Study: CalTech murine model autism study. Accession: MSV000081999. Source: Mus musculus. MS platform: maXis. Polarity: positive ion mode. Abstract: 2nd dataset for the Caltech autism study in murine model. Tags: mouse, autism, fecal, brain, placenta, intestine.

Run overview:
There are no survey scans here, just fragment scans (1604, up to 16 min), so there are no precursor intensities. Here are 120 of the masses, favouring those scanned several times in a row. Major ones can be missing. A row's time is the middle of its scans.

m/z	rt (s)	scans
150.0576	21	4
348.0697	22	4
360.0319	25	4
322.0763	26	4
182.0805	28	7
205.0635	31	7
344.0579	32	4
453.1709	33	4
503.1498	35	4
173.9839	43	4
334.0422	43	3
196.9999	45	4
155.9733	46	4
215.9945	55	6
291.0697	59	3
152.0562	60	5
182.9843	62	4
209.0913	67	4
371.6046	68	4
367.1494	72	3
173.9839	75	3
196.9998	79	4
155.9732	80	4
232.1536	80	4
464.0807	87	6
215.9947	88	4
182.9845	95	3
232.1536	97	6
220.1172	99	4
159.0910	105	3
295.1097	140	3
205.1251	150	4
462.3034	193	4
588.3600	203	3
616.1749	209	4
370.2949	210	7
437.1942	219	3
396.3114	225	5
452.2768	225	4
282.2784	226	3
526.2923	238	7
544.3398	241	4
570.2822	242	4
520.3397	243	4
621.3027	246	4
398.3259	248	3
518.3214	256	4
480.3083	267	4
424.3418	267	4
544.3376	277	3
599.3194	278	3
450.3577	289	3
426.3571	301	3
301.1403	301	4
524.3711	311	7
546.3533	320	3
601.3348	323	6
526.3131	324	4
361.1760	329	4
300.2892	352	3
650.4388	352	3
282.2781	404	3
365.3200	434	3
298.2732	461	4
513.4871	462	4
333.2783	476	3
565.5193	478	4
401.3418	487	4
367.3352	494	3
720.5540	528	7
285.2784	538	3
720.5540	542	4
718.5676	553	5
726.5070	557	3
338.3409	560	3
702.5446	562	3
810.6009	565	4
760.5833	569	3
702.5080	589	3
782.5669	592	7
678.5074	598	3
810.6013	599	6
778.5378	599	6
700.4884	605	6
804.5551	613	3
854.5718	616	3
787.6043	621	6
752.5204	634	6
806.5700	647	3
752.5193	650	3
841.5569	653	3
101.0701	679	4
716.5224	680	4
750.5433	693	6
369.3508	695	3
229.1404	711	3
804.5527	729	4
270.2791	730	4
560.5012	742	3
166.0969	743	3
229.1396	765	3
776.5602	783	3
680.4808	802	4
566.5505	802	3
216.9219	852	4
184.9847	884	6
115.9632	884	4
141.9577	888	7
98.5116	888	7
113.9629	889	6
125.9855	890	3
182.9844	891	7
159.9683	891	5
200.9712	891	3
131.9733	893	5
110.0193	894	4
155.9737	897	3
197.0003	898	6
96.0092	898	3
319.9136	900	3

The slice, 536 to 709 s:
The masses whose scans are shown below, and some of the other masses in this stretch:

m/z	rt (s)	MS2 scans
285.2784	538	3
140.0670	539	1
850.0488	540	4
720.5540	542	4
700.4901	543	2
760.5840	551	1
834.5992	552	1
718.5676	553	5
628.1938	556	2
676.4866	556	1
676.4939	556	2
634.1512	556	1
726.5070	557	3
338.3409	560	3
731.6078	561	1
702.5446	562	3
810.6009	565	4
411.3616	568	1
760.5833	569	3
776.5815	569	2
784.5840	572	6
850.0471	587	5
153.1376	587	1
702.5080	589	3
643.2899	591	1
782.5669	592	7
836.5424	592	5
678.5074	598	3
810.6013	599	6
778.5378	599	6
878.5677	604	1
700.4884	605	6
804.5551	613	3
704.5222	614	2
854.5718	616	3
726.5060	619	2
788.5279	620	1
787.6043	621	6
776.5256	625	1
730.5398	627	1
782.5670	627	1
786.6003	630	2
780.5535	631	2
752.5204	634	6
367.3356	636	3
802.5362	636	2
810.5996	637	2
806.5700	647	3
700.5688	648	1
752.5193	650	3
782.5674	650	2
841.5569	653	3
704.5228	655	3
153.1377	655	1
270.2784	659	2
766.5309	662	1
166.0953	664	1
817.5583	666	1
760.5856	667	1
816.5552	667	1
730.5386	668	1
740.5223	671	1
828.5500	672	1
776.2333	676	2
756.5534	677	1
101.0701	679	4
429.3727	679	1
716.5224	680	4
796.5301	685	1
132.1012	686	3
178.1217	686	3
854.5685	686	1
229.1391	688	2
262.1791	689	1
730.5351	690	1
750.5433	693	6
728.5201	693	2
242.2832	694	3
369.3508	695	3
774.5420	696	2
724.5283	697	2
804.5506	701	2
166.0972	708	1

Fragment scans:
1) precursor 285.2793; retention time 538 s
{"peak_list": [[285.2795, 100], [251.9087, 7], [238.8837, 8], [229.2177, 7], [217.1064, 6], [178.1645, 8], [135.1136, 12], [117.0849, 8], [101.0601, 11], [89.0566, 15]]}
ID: The ion is C18H37O2+. A better scan would help confirm this.

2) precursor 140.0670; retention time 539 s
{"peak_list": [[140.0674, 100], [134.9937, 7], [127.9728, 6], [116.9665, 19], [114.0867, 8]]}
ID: Ion formula probably C5H11NNaO2+. This ion alone may not settle the call.

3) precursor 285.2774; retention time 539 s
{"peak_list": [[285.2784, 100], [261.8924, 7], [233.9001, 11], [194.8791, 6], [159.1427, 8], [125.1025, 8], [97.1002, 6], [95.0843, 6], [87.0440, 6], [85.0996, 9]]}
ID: Ion formula probably C18H37O2+.

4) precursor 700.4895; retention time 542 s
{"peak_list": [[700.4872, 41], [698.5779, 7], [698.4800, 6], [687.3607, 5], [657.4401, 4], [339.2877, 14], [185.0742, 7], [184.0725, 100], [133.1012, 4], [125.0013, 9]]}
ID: phosphatidylcholine; PC 30:3; C38H70NO8P; [M+H]+.
Peak formulas, by exact mass:
  133.1012: C10H13+
  184.0725: C5H15NO4P+
  339.2877: C21H39O3+
  700.4872: precursor

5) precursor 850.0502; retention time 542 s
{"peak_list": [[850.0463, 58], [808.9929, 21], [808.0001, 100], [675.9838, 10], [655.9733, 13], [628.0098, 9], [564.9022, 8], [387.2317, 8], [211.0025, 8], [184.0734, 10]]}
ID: Precursor loses C3H6 to 808.0001. Formula: undetermined. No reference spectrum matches.

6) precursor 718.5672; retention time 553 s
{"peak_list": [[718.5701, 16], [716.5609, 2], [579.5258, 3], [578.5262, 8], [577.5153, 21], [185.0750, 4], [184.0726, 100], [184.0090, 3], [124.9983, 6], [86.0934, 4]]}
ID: C40H81NO7P+; most likely C40H80NO7P as [M+H]+. No structure assigned. Confidence 0.95. Likely class: Glycerophospholipids.
Peak formulas, by exact mass:
  124.9983: C2H6O4P+
  184.0726: C5H15NO4P+
  577.5153: C37H69O4+
  578.5262: C33H73NO4P+
  718.5701: precursor

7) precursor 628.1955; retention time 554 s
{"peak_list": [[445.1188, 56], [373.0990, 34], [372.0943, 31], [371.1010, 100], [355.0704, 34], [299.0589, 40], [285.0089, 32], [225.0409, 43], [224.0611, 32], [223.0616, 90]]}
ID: Reads as siloxane background ion. A better scan would help confirm this. Confidence 0.93.

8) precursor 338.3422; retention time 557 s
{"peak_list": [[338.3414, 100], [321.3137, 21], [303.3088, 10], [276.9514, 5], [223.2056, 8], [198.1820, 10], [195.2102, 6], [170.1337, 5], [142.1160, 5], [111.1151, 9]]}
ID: Ion formula probably C22H44NO+.

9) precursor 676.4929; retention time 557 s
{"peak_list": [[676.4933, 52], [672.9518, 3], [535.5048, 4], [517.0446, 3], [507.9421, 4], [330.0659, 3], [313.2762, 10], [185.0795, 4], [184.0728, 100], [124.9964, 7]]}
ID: [M+H]+ of PC 28:1, C36H70NO8P (rule-based lipid annotation). Only the total of carbons and double bonds is known.
Peak formulas, by exact mass:
  184.0728: C5H15NO4P+
  185.0795: C9H13O4+
  313.2762: C22H35N+•
  535.5048: C35H67O3+
  676.4933: precursor

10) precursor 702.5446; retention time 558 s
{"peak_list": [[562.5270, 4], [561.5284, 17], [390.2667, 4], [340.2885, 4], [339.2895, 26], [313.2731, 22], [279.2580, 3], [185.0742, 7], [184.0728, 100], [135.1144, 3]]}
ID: The ion is C39H77NO7P+. Confidence 0.92. Likely class: Glycerophospholipids. A better scan would help confirm this.
Peak formulas, by exact mass:
  184.0728: C5H15NO4P+
  313.2731: C19H37O3+
  339.2895: C21H39O3+
  562.5270: C33H73NO3P+

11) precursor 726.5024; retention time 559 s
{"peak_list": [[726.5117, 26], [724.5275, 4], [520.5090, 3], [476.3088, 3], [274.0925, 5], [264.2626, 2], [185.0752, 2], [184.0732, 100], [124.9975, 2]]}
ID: [M+H]+ of PC 32:4, C40H72NO8P (rule-based lipid annotation).
Peak formulas, by exact mass:
  184.0732: C5H15NO4P+
  726.5117: precursor

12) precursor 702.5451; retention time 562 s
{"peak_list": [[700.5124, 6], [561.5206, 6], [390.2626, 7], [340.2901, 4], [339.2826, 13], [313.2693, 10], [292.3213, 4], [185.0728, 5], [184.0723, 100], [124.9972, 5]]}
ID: The ion is C39H77NO7P+. A better scan would help confirm this. Confidence 0.90.
Peak formulas, by exact mass:
  184.0723: C5H15NO4P+
  561.5206: C37H69O3+

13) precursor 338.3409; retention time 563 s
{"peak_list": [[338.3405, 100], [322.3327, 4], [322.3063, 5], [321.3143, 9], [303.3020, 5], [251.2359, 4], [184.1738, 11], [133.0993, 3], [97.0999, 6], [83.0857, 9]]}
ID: The ion is C22H44NO+.

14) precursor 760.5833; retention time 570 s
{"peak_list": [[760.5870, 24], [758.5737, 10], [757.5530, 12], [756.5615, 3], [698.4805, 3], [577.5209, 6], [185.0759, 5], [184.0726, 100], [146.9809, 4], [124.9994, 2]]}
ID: A weak lead: PC 34:1, C42H82NO8P, [M+H]+. A better scan would help confirm this. Confidence 0.69.
Peak formulas, by exact mass:
  184.0726: C5H15NO4P+
  760.5870: precursor

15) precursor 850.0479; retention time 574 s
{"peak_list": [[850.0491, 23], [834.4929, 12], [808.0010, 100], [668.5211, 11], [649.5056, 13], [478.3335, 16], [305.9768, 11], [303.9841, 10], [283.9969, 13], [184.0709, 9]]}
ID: Precursor loses C3H6 to 808.0010. Formula: undetermined. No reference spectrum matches.

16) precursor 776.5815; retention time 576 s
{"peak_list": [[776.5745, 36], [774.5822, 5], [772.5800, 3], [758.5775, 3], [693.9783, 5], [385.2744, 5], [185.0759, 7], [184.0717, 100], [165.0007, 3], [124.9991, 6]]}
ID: A weak lead: PC 34:1;O, C42H82NO9P, [M+H]+. A better scan would help confirm this. Confidence 0.66.
Peak formulas, by exact mass:
  124.9991: C2H6O4P+
  184.0717: C5H15NO4P+
  776.5745: precursor

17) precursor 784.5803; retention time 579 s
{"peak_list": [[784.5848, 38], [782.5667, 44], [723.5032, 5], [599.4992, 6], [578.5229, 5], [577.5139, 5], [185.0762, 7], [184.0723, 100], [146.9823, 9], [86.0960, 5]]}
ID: C44H83NO8P+; most likely C44H82NO8P as [M+H]+. No structure assigned. Confidence 0.94. Likely class: Glycerophospholipids.
Peak formulas, by exact mass:
  86.0960: C5H12N+
  184.0723: C5H15NO4P+
  577.5139: C37H69O4+
  578.5229: C33H73NO4P+
  599.4992: C39H67O4+
  784.5848: precursor

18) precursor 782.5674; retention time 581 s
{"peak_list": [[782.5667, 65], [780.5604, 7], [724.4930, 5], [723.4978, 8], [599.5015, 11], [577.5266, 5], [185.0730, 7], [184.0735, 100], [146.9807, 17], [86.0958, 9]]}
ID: C44H81NO8P+; most likely C44H80NO8P as [M+H]+. No structure assigned. Confidence 0.83. Likely class: Glycerophospholipids.
Peak formulas, by exact mass:
  86.0958: C5H12N+
  184.0735: C5H15NO4P+
  577.5266: C34H74O4P+
  599.5015: C39H67O4+

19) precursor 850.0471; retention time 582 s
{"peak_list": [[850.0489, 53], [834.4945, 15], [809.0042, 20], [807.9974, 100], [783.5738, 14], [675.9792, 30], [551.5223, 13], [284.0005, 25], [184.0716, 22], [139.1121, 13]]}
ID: Precursor loses C3H6 to 807.9974. By mass alone: 139.1121 C9H15O+. Formula: undetermined. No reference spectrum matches.

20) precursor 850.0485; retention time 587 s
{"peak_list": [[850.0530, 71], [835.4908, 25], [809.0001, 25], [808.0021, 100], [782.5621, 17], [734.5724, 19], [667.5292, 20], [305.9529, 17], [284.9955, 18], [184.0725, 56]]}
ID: Precursor loses C3H6 to 808.0021. Formula: undetermined. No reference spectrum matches.

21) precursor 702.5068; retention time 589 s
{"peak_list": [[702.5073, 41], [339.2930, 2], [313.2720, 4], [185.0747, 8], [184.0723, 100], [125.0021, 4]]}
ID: Fragments are those of a phosphatidylcholine. Mass fits PC 30:2, C38H72NO8P, as [M+H]+.
Peak formulas, by exact mass:
  184.0723: C5H15NO4P+
  702.5073: precursor

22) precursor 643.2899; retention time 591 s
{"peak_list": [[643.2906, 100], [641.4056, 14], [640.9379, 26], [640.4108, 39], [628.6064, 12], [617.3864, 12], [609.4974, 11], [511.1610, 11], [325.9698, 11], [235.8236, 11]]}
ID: The ion is C33H50NaO7P2+. This ion alone may not settle the call.

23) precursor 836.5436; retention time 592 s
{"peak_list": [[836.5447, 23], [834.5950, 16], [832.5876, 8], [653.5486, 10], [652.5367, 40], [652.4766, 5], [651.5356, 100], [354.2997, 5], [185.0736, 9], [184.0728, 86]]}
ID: The ion is C46H79NO10P+.

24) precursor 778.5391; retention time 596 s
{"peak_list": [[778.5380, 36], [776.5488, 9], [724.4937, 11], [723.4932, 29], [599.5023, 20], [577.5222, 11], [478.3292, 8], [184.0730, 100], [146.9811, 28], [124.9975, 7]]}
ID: C44H77NO8P+; most likely C44H76NO8P as [M+H]+. No structure assigned. Confidence 0.88. Likely class: Glycerophospholipids.
Peak formulas, by exact mass:
  184.0730: C5H15NO4P+
  478.3292: C24H49NO6P+
  577.5222: C40H67NO+•
  599.5023: C39H67O4+
  723.4932: C41H72O8P+ (loss of C3H5N)
  778.5380: precursor

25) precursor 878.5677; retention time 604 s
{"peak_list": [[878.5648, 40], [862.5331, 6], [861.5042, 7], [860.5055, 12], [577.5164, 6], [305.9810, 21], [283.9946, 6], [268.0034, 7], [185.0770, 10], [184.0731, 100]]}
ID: phosphatidylcholine; PC 44:12; C52H80NO8P; [M+H]+.
Peak formulas, by exact mass:
  184.0731: C5H15NO4P+
  283.9946: C10H7NO7P+
  577.5164: C37H69O4+
  862.5331: C51H77NO8P+ (loss of CH4)
  878.5648: precursor

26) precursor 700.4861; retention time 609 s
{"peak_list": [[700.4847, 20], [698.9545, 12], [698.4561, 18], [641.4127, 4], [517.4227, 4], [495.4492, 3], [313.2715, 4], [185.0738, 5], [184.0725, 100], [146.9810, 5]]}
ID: The ion is C36H72NNaO8P+. Confidence 0.97. Likely class: Glycerophospholipids.
Peak formulas, by exact mass:
  146.9810: C2H5NaO4P+
  641.4127: C33H63NaO8P+ (loss of C3H9N)
  700.4847: precursor

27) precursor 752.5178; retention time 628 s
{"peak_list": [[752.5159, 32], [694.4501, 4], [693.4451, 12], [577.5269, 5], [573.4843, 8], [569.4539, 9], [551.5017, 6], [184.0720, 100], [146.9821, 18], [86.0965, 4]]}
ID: Ion formula probably C40H76NNaO8P+. Confidence 0.53.
Peak formulas, by exact mass:
  86.0965: C5H12N+
  146.9821: C2H5NaO4P+
  693.4451: C37H67NaO8P+ (loss of C3H9N)
  752.5159: precursor

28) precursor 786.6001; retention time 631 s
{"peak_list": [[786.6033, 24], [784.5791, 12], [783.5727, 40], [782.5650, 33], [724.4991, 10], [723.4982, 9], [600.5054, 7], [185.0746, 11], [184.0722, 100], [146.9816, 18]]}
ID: The ion is C44H85NO8P+.

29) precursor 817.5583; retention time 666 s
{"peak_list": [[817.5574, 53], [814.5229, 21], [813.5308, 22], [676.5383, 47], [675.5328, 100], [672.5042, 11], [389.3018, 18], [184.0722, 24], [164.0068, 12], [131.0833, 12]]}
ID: Ion formula probably C47H79NO8P+. The selected precursor is its M+1 isotope peak. Confidence 0.65.

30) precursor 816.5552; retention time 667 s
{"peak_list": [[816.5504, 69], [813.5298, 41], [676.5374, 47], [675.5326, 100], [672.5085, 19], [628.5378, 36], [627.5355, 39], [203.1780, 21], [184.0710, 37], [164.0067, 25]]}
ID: Ion formula probably C47H79NO8P+. Confidence 0.71.
Peak formulas, by exact mass:
  203.1780: C15H23+
  672.5085: C41H71NO4P+
  675.5326: C45H71O4+
  816.5504: precursor

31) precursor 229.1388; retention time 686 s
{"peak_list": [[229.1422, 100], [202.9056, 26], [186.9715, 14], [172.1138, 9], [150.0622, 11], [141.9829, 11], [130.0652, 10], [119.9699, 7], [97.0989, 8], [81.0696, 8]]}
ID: Formula: undetermined. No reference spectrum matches.

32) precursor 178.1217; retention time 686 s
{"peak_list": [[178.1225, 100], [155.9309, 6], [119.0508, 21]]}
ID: The ion is C11H16NO+. A better scan would help confirm this.

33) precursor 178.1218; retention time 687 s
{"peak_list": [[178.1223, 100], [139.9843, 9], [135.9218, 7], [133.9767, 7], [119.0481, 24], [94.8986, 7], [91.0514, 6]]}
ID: The ion is C11H16NO+.

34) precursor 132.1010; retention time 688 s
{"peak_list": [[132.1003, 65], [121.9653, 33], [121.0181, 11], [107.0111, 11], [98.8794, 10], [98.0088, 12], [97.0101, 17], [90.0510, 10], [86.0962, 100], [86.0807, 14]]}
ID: C6H14NO2+; most likely C6H13NO2 as [M+H]+. No structure assigned.

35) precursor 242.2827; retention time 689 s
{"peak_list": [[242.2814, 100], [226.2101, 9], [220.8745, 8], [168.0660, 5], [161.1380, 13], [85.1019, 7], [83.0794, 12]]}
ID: Ion formula probably C16H36N+. A better scan would help confirm this.

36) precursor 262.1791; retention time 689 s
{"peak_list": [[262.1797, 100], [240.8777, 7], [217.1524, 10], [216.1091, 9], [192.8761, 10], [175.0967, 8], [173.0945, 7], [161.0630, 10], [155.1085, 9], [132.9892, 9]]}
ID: Ion formula probably C16H24NO2+. A better scan would help confirm this.

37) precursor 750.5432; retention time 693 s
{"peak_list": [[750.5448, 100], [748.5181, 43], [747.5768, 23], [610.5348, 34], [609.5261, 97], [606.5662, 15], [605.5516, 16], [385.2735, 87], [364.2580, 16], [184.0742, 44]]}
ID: Ion formula probably C43H77NO7P+.

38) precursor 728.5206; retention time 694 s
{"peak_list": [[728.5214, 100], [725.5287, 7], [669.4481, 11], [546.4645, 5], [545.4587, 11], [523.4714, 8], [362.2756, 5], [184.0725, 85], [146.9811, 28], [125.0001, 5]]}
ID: Ion formula probably C38H76NNaO8P+. Confidence 0.71. Likely class: Glycerophospholipids.
Peak formulas, by exact mass:
  146.9811: C2H5NaO4P+
  523.4714: C33H63O4+
  728.5214: precursor

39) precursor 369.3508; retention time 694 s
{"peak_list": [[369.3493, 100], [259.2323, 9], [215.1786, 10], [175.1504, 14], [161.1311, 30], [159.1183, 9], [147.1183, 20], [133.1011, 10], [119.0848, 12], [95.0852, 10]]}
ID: The ion is C27H45+.

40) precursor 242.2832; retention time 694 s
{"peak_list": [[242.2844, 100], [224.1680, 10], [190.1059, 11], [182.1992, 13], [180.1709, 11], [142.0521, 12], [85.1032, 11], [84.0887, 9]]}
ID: Ion formula probably C16H36N+.

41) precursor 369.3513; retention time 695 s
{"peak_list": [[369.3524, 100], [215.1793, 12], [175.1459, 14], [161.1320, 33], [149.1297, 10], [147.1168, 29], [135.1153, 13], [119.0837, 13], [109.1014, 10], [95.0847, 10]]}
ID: Tentatively Cholesterol, CC(C)CCCC(C)C1CCC2C3CC=C4CC(O)CCC4(C)C3CCC12C or a related isomer (C27H46O, [M+H-H2O]+). Confidence 0.58. Likely class: Steroids and steroid derivatives.
Structure candidates for C27H46O [M+H-H2O]+, most likely first:
  29% Cholesterol, CC(C)CCCC(C)C1CCC2C3CC=C4CC(O)CCC4(C)C3CCC12C
  71% not listed
Peak formulas, by exact mass:
  95.0847: C7H11+
  109.1014: C8H13+
  135.1153: C10H15+
  147.1168: C11H15+
  161.1320: C12H17+
  215.1793: C16H23+
  369.3524: precursor

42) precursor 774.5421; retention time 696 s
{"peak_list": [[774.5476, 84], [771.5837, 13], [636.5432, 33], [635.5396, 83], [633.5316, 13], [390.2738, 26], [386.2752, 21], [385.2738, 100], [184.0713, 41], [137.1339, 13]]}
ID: Formula: undetermined. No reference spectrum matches.

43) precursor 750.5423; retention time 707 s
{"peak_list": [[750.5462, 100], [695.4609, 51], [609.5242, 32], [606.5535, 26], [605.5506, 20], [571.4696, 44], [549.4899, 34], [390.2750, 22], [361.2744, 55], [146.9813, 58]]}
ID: Precursor loses C2H8NO4P to 609.5242. Formula: undetermined. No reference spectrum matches.

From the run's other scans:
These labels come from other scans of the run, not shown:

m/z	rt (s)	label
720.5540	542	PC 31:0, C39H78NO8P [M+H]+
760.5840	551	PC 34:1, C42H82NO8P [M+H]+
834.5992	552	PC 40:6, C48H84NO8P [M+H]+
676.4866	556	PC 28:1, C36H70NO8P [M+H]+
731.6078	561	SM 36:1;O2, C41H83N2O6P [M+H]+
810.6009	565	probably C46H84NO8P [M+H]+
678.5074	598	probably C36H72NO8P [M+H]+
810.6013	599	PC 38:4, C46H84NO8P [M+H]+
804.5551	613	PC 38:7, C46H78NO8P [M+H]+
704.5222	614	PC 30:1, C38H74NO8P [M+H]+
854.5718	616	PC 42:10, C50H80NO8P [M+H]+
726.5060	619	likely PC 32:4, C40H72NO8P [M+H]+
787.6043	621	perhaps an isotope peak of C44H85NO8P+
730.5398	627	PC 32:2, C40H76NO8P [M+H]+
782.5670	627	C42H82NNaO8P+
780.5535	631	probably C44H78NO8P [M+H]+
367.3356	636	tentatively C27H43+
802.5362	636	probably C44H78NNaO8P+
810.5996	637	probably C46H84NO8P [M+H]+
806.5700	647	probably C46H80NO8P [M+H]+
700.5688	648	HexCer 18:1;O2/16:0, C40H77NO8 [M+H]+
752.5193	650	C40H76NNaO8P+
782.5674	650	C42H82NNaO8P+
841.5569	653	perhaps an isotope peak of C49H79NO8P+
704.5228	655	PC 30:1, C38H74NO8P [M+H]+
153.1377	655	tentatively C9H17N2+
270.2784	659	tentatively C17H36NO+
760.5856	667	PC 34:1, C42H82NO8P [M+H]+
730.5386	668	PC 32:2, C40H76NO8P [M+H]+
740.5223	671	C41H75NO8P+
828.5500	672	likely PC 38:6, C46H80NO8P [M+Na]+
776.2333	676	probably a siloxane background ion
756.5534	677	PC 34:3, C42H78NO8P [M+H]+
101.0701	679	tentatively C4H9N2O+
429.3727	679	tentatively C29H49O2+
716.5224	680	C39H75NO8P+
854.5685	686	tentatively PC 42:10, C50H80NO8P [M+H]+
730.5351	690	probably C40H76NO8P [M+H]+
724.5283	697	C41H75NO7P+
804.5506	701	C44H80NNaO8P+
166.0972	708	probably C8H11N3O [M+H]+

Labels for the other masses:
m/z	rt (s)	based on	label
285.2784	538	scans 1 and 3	probably C18H37O2+
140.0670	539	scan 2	tentatively C5H11NNaO2+
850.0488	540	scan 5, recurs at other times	unlabelled (perhaps background, or a peak's tail)
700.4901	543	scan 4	PC 30:3, C38H70NO8P [M+H]+
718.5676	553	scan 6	probably C40H80NO7P [M+H]+
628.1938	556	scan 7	probably a siloxane background ion
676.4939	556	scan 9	PC 28:1, C36H70NO8P [M+H]+
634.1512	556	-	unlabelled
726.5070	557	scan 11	PC 32:4, C40H72NO8P [M+H]+
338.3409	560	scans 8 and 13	tentatively C22H44NO+
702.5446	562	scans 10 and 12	probably C39H77NO7P+
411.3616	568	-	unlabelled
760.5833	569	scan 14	tentatively PC 34:1, C42H82NO8P [M+H]+
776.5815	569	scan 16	tentatively PC 34:1;O, C42H82NO9P [M+H]+
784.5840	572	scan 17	probably C44H82NO8P [M+H]+
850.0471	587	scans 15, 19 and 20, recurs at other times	unlabelled (perhaps background, or a peak's tail)
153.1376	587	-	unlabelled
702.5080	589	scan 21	PC 30:2, C38H72NO8P [M+H]+
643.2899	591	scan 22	probably C33H50NaO7P2+
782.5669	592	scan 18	probably C44H80NO8P [M+H]+
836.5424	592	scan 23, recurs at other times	probably C46H79NO10P+ (perhaps background, or a peak's tail)
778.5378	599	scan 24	probably C44H76NO8P [M+H]+
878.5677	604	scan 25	PC 44:12, C52H80NO8P [M+H]+
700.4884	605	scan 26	C36H72NNaO8P+
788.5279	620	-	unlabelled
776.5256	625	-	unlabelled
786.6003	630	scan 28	probably C44H85NO8P+
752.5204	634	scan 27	tentatively C40H76NNaO8P+
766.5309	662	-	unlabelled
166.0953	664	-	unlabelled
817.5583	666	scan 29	perhaps an isotope peak of C47H79NO8P+
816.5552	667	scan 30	tentatively C47H79NO8P+
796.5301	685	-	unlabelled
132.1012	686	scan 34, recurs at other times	probably C6H13NO2 [M+H]+ (perhaps background, or a peak's tail)
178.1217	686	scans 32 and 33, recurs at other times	probably C11H16NO+ (perhaps background, or a peak's tail)
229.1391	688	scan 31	unlabelled
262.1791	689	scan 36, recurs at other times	tentatively C16H24NO2+ (perhaps background, or a peak's tail)
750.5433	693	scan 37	tentatively C43H77NO7P+
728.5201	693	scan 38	tentatively C38H76NNaO8P+
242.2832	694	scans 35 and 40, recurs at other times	tentatively C16H36N+ (perhaps background, or a peak's tail)
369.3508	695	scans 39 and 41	tentatively Cholesterol or an isomer, C27H46O [M+H-H2O]+
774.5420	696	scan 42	unlabelled